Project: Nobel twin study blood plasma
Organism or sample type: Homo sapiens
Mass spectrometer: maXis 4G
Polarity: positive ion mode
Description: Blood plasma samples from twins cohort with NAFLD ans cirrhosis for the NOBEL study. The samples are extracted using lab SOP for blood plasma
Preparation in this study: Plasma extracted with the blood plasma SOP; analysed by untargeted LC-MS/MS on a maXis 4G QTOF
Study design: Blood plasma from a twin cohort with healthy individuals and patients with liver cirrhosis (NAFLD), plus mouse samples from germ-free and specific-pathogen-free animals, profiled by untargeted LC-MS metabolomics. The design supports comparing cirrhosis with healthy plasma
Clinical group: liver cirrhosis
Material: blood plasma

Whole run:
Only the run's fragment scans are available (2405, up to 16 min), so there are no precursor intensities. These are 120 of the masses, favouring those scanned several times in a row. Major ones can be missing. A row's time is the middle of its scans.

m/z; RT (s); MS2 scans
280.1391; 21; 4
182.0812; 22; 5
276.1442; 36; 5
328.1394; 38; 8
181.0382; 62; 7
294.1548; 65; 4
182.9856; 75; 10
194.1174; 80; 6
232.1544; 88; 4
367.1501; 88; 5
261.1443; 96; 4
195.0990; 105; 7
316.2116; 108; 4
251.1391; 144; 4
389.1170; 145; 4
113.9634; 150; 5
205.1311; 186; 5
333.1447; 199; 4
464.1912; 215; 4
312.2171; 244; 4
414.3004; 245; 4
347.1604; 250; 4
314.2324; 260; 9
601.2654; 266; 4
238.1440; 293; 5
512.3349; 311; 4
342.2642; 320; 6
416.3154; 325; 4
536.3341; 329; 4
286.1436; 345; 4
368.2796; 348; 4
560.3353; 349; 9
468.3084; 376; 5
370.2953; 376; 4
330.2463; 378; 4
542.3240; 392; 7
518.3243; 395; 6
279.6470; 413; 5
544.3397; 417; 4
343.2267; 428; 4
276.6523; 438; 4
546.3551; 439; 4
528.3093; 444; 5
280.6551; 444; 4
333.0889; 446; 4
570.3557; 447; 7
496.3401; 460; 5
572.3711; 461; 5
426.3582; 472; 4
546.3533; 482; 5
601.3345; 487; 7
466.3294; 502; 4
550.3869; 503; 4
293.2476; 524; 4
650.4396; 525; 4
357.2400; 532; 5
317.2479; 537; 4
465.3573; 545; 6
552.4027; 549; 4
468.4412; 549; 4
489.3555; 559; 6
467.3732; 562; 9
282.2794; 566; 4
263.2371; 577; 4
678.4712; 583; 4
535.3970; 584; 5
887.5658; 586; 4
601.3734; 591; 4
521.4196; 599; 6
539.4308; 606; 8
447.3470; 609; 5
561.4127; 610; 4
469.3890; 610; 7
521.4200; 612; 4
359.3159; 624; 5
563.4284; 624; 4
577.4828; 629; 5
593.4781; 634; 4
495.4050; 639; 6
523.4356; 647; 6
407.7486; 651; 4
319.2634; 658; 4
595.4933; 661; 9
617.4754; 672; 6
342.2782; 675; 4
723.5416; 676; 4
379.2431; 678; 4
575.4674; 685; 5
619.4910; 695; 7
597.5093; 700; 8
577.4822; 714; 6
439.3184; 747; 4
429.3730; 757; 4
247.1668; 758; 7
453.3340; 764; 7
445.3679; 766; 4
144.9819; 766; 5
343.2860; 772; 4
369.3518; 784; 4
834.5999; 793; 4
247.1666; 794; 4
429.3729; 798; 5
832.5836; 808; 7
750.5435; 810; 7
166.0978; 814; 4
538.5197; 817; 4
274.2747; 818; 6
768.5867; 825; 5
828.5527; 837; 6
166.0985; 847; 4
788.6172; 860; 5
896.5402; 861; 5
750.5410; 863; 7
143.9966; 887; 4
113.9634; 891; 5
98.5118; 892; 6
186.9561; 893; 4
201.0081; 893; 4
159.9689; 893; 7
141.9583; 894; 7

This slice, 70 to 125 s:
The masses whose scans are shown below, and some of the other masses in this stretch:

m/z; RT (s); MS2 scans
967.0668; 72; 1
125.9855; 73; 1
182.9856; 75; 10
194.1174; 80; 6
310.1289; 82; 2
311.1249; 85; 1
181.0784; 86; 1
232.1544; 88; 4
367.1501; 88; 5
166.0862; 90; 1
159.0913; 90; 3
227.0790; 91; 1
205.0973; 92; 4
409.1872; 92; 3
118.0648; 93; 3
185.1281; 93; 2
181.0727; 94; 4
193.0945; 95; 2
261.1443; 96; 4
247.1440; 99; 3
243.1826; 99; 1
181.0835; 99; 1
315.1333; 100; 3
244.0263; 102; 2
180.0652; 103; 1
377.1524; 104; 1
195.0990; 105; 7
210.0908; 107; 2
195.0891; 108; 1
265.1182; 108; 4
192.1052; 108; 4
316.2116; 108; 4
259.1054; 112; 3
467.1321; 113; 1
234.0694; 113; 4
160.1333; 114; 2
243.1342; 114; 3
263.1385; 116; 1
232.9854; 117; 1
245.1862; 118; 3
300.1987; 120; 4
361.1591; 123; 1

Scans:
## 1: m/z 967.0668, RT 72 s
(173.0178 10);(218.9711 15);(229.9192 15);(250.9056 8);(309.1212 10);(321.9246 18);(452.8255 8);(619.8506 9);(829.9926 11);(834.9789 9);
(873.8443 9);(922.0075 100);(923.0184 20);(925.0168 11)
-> Mass differences fit C3H6 to 925.0168, C2H7N to 922.0075.

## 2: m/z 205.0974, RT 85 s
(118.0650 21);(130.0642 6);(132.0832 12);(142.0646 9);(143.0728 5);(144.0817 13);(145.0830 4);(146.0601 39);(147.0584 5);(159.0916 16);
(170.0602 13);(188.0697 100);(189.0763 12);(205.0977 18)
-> [M+H]+, C11H12N2O2, NC(Cc1c[nH]c2ccccc12)C(=O)O, Tryptophan [level 2] The spectrum does not separate it from O=C(O)CNCc1c[nH]c2ccccc12. Class: Indoles and derivatives.
Peak formulas, by exact mass: 118.0650 C8H8N+ loss of C3H5NO2; 130.0642 C9H8N+ loss of C2H5NO2; 142.0646 C10H8N+ loss of CH5NO2; 146.0601 C9H8NO+ loss of C2H5NO; 159.0916 C10H11N2+ loss of CH2O2; 170.0602 C11H8NO+ loss of H2O + NH3; 188.0697 C11H10NO2+ loss of NH3; 205.0977 C11H13N2O2+ (precursor)

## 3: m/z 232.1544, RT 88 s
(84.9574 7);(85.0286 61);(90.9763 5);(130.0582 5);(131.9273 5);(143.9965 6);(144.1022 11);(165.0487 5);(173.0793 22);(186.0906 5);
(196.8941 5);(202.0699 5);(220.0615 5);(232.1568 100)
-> acylcarnitine; CAR 4:0; C11H21NO4; [M+H]+.
Peak formulas, by exact mass: 85.0286 C4H5O2+; 144.1022 C7H14NO2+ loss of C4H8O2

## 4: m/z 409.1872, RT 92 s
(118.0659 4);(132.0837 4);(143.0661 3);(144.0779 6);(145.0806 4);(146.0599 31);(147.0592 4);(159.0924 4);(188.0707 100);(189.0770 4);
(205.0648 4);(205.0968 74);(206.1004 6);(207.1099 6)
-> Elutes with scan 2, and together they fit one molecule, C11H12N2O2, as [M+H]+ there and [2M+H]+ here. The ion is then C22H25N4O4+.
Peak formulas, by exact mass: 146.0599 C9H8NO+; 188.0707 C11H10NO2+; 205.0968 C11H13N2O2+

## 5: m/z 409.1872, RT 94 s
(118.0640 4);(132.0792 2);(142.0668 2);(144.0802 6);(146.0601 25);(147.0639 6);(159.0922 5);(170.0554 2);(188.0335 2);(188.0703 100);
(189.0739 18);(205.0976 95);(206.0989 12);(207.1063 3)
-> Comes out with scan 2, and together they fit one molecule, C11H12N2O2, as [M+H]+ there and [2M+H]+ here. That would make the ion C22H25N4O4+.
Peak formulas, by exact mass: 144.0802 C10H10N+; 146.0601 C9H8NO+; 159.0922 C10H11N2+; 188.0703 C11H10NO2+; 205.0976 C11H13N2O2+

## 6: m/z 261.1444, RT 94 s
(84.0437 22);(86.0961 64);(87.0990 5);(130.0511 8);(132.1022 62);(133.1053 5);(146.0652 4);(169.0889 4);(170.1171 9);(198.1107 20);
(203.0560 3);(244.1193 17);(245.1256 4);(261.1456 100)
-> Putatively gamma-Glutamylleucine (C11H20N2O5, [M+H]+): CC(C)CC(N=C(O)CCC(N)C(=O)O)C(=O)O No standard was run, so an isomer is possible.
Peak formulas, by exact mass: 84.0437 C4H6NO+; 86.0961 C5H12N+; 132.1022 C6H14NO2+; 170.1171 C9H16NO2+ loss of C2H5NO3; 261.1456 C11H21N2O5+ (precursor)

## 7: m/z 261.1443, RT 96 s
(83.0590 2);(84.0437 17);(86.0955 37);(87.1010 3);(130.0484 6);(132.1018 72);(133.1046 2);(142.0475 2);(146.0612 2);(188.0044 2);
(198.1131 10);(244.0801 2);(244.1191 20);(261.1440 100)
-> gamma-Glutamylleucine, C11H20N2O5, [M+H]+, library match (level 2). SMILES C(=O)(O)C(N)CCC(O)=NC(CC(C)C)C(=O)O Isomers are not excluded. (Organic acids and derivatives > Carboxylic acids and derivatives).
Peak formulas, by exact mass: 84.0437 C4H6NO+; 86.0955 C5H12N+; 132.1018 C6H14NO2+; 198.1131 C10H16NO3+ loss of CH5NO2; 261.1440 C11H21N2O5+ (precursor)

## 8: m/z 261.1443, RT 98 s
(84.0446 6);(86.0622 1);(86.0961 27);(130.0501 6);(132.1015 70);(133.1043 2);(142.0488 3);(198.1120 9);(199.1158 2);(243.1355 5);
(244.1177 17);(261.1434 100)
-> Neutral formula C11H20N2O5 ([M+H]+); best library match gamma-Glutamylleucine, SMILES C(CC(C)C)(N=C(O)CCC(N)C(=O)O)C(=O)O. Regioisomers cannot be ruled out by MS2. Class: Organic acids and derivatives > Carboxylic acids and derivatives.
Peak formulas, by exact mass: 84.0446 C4H6NO+; 86.0961 C5H12N+; 130.0501 C5H8NO3+; 132.1015 C6H14NO2+; 142.0488 C6H8NO3+; 198.1120 C10H16NO3+ loss of CH5NO2; 244.1177 C11H18NO5+ loss of NH3; 261.1434 C11H21N2O5+ (precursor)

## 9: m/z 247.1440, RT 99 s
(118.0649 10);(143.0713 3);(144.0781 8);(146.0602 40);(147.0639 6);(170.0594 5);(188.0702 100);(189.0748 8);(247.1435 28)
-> Ion formula C14H19N2O2+; adduct and structure open. (p = 1.00). Likely class: Carboxylic acids and derivatives.
Peak formulas, by exact mass: 118.0649 C8H8N+; 146.0602 C9H8NO+; 170.0594 C11H8NO+; 188.0702 C11H10NO2+ loss of C3H9N; 247.1435 C14H19N2O2+ (precursor)

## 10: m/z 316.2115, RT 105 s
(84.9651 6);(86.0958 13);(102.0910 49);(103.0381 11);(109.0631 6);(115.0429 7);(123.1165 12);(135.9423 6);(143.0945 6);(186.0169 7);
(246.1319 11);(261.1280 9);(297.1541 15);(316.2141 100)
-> Low-mass fragments fit 123.1165 C9H15+, 102.0910 C5H12NO+, 86.0958 C5H12N+.

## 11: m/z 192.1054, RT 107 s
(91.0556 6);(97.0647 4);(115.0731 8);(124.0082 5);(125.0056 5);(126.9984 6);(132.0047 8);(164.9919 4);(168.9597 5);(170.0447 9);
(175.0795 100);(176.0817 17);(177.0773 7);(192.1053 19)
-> Ion formula C8H18NO2S+; adduct and structure open. A better scan would help confirm this.

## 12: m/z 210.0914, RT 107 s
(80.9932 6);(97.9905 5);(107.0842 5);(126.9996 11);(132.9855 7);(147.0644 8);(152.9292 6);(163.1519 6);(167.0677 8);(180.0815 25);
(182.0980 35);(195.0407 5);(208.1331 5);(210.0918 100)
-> Best ion formula, uncertain: C14H12NO+. A better scan would help confirm this.

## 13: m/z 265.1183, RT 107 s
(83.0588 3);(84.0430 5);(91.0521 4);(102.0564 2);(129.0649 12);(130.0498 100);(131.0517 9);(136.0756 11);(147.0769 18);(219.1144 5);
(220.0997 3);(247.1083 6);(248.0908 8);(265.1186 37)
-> C13H16N2O4, seen as [M+H]+; assigned to Phenylacetylglutamine, NC(=O)CCC(NC(=O)Cc1ccccc1)C(=O)O. (p = 0.93). Likely class: Carboxylic acids and derivatives.
Peak formulas, by exact mass: 129.0649 C5H9N2O2+; 130.0498 C5H8NO3+ from *C(CCC(N)=O)C(=O)O; 136.0756 C8H10NO+ from *NC(=O)Cc1ccccc1; 147.0769 C5H11N2O3+ from *NC(CCC(N)=O)C(=O)O; 248.0908 C13H14NO4+ loss of NH3; 265.1186 C13H17N2O4+ (precursor)
Chance of each structure for C13H16N2O4 [M+H]+: Phenylacetylglutamine, NC(=O)CCC(NC(=O)Cc1ccccc1)C(=O)O 93%; other 7%

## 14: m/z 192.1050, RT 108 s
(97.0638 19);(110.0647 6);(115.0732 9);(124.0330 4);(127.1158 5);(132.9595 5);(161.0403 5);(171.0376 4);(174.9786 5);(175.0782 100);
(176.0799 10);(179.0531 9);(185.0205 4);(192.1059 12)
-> Best ion formula, uncertain: C8H18NO2S+. (p = 0.72).
Peak formulas, by exact mass: 97.0638 C6H9O+; 175.0782 C8H15O2S+ loss of NH3; 192.1059 C8H18NO2S+ (precursor)

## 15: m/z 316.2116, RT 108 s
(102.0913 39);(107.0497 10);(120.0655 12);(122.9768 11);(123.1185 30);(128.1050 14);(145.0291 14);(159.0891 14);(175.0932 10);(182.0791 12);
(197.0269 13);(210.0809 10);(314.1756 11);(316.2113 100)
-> Best ion formula, uncertain: C16H30NO5+.

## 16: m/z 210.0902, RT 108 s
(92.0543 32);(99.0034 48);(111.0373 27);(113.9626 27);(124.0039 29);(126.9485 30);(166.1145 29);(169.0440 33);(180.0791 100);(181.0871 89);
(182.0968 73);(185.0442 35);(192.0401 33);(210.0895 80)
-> Mass differences fit CH2O to 180.0791.

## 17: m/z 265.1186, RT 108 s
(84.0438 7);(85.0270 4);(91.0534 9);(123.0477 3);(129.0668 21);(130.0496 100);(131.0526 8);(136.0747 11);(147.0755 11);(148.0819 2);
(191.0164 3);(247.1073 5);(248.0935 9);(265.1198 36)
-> Neutral formula C13H16N2O4 ([M+H]+); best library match Phenylacetylglutamine, SMILES c1ccccc1CC(O)=NC(CCC(=N)O)C(=O)O.
Peak formulas, by exact mass: 84.0438 C4H6NO+; 91.0534 C7H7+ benzyl/tropylium; 130.0496 C5H8NO3+ from *C(CCC(=N)O)C(=O)O; 136.0747 C8H10NO+ from *N=C(O)Cc1ccccc1; 147.0755 C5H11N2O3+; 247.1073 C13H15N2O3+ loss of H2O; 265.1198 C13H17N2O4+ (precursor)

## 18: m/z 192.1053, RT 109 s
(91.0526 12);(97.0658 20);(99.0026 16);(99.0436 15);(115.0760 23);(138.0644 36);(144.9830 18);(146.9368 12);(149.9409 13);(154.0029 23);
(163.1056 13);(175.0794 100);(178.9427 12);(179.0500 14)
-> Best ion formula, uncertain: C8H18NO2S+. A better scan would help confirm this.

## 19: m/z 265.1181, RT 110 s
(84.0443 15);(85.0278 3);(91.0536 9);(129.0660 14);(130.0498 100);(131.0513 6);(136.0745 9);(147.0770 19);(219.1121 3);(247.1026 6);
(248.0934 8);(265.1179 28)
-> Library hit: Phenylacetylglutamine; C13H16N2O4; [M+H]+; N=C(O)CCC(N=C(O)Cc1ccccc1)C(=O)O.
Peak formulas, by exact mass: 84.0443 C4H6NO+; 91.0536 C7H7+ benzyl/tropylium; 129.0660 C5H9N2O2+; 130.0498 C5H8NO3+ from *C(CCC(=N)O)C(=O)O; 136.0745 C8H10NO+ from *N=C(O)Cc1ccccc1; 147.0770 C5H11N2O3+; 219.1121 C12H15N2O2+ loss of CH2O2; 265.1179 C13H17N2O4+ (precursor)

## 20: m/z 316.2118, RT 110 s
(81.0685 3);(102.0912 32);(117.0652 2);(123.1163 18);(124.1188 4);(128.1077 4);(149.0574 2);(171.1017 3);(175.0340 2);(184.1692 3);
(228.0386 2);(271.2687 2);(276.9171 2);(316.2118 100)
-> Best ion formula, uncertain: C16H30NO5+. (p = 0.55).
Peak formulas, by exact mass: 102.0912 C5H12NO+; 123.1163 C9H15+; 128.1077 C7H14NO+; 171.1017 C9H15O3+; 184.1692 C11H22NO+; 316.2118 C16H30NO5+ (precursor)
Chance of each structure for C16H29NO5 [M+H]+: COC(=O)CCC(=O)OCCN1C(C)(C)CC(O)CC1(C)C 22%; other 78%

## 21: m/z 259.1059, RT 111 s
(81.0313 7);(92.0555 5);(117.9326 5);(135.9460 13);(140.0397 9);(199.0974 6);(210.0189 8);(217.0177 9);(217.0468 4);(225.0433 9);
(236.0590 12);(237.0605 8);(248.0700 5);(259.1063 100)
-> Ion formula C12H16N2NaO3+; adduct and structure open. This ion alone may not settle the call.

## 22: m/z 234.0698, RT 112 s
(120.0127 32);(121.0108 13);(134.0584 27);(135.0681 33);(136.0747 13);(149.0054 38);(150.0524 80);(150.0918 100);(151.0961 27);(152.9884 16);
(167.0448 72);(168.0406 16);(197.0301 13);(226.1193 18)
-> No annotation.

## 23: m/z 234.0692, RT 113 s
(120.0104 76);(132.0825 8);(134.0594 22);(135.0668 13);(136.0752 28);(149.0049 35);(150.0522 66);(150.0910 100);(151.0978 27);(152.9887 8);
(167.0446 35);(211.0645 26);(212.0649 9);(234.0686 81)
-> Unknown.

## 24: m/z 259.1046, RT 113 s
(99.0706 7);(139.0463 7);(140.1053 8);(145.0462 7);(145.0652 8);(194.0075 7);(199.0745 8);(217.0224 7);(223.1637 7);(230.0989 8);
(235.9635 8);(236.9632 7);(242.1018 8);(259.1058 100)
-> Best ion formula, uncertain: C12H16N2NaO3+. This ion alone may not settle the call.

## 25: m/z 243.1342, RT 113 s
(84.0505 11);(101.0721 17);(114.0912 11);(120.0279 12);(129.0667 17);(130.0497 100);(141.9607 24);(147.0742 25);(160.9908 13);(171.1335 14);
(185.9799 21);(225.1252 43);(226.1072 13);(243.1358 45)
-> Ion formula C11H19N2O4+; adduct and structure open.

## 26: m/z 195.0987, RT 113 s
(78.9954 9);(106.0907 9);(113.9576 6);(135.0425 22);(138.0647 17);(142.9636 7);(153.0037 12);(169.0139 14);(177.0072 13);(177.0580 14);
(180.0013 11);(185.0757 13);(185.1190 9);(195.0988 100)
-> Best ion formula, uncertain: C9H16NaO3+. A better scan would help confirm this.

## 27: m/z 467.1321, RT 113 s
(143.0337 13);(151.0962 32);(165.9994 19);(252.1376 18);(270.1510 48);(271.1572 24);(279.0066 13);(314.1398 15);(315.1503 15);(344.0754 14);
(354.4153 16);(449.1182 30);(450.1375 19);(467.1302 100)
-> Low-mass fragments fit 151.0962 C6H15O4+, 143.0337 C6H7O4+.

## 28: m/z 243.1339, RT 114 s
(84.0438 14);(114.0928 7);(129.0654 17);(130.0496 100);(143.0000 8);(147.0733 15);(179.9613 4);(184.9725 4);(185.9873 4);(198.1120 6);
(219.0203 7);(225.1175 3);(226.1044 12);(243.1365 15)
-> Likely formula C11H18N2O4 ([M+H]+, ion C11H19N2O4+). (p = 0.73). Likely class: Carboxylic acids and derivatives. A better scan would help confirm this.
Peak formulas, by exact mass: 84.0438 C4H6NO+; 129.0654 C5H9N2O2+; 130.0496 C5H8NO3+; 198.1120 C10H16NO3+ loss of CH3NO

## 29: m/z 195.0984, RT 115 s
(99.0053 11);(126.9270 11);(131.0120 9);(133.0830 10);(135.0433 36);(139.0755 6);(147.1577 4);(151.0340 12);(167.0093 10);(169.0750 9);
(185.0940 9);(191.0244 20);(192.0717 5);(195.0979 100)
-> Best ion formula, uncertain: C9H16NaO3+. A better scan would help confirm this.

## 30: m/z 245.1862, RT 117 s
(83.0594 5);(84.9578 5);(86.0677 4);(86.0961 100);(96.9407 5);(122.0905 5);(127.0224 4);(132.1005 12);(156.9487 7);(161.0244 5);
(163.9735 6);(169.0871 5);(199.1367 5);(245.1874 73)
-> Low-mass fragments fit 86.0961 C5H12N+. Ranked ion formulas (unconfirmed): C12H25N2O3+ 0.11. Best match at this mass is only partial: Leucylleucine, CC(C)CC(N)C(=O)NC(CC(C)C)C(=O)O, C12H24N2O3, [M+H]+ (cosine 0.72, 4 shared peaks).

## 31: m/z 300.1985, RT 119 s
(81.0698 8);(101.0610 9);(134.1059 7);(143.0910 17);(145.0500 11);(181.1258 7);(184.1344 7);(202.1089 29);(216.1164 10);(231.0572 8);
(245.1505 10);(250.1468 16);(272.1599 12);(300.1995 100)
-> Low-mass fragments fit 81.0698 C6H9+.

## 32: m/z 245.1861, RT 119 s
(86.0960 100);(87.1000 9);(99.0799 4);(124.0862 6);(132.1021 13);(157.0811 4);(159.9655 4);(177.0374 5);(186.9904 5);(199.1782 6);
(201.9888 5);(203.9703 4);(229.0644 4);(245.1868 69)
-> [M+H]+ of C12H24N2O3; a weak lead is Leucylleucine, CC(C)CC(N)C(=O)NC(CC(C)C)C(=O)O or something close to it. A better scan would help confirm this. (p = 0.52).
Peak formulas, by exact mass: 86.0960 C5H12N+; 99.0799 C6H11O+; 132.1021 C6H14NO2+; 245.1868 C12H25N2O3+ (precursor)
Chance of each structure for C12H24N2O3 [M+H]+: Leucylleucine, CC(C)CC(N)C(=O)NC(CC(C)C)C(=O)O 24%; H-Leu-Ile-OH, CCC(C)C(NC(=O)C(N)CC(C)C)C(=O)O 9%; H-Ile-Leu-OH, CCC(C)C(N)C(=O)NC(CC(C)C)C(=O)O 4%; other 63%

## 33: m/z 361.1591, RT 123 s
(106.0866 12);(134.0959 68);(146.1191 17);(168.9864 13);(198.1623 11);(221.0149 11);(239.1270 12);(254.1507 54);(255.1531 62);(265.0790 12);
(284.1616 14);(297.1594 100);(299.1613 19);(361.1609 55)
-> Low-mass fragments fit 134.0959 C9H12N+, 106.0866 C4H12NO2+.

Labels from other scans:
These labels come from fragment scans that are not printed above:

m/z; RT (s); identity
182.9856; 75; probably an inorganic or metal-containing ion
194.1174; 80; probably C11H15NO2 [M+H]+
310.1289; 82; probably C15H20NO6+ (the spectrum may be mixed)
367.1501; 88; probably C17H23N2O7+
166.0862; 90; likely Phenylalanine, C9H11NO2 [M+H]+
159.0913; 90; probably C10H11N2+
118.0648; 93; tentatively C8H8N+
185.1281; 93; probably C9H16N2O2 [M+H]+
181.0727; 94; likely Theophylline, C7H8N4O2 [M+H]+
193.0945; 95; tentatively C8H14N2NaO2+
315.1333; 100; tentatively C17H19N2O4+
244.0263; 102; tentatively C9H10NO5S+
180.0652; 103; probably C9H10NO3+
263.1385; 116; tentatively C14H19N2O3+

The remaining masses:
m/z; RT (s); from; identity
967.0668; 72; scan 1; unlabelled
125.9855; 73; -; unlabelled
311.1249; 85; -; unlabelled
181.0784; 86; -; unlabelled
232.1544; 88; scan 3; CAR 4:0, C11H21NO4 [M+H]+
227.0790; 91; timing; probably [M+Na]+ of the molecule that gives 205.0973 (putatively Tryptophan or an isomer)
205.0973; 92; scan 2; putatively Tryptophan or an isomer, C11H12N2O2 [M+H]+
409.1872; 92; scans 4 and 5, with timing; probably [2M+H]+ of the molecule that gives 205.0973 (putatively Tryptophan or an isomer)
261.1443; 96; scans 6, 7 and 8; putatively gamma-Glutamylleucine or an isomer, C11H20N2O5 [M+H]+
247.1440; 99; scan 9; C14H19N2O2+
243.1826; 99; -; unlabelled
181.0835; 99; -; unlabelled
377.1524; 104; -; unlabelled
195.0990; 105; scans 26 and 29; tentatively C9H16NaO3+
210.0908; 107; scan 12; tentatively C14H12NO+
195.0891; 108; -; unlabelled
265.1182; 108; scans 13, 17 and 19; Phenylacetylglutamine, C13H16N2O4 [M+H]+
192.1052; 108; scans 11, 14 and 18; probably C8H18NO2S+
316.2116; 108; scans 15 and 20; tentatively C16H30NO5+
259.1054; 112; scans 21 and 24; probably C12H16N2NaO3+
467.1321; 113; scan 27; unlabelled
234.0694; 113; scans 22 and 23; unlabelled
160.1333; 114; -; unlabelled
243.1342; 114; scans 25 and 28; probably C11H18N2O4 [M+H]+
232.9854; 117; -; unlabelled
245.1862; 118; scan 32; tentatively Leucylleucine or an isomer, C12H24N2O3 [M+H]+
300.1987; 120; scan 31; unlabelled
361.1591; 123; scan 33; unlabelled

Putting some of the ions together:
- At 92 s, 3 masses probably come from one molecule, putatively Tryptophan or an isomer (C11H12N2O2): 205.0973 [M+H]+, 227.0790 [M+Na]+ and 409.1872 [2M+H]+.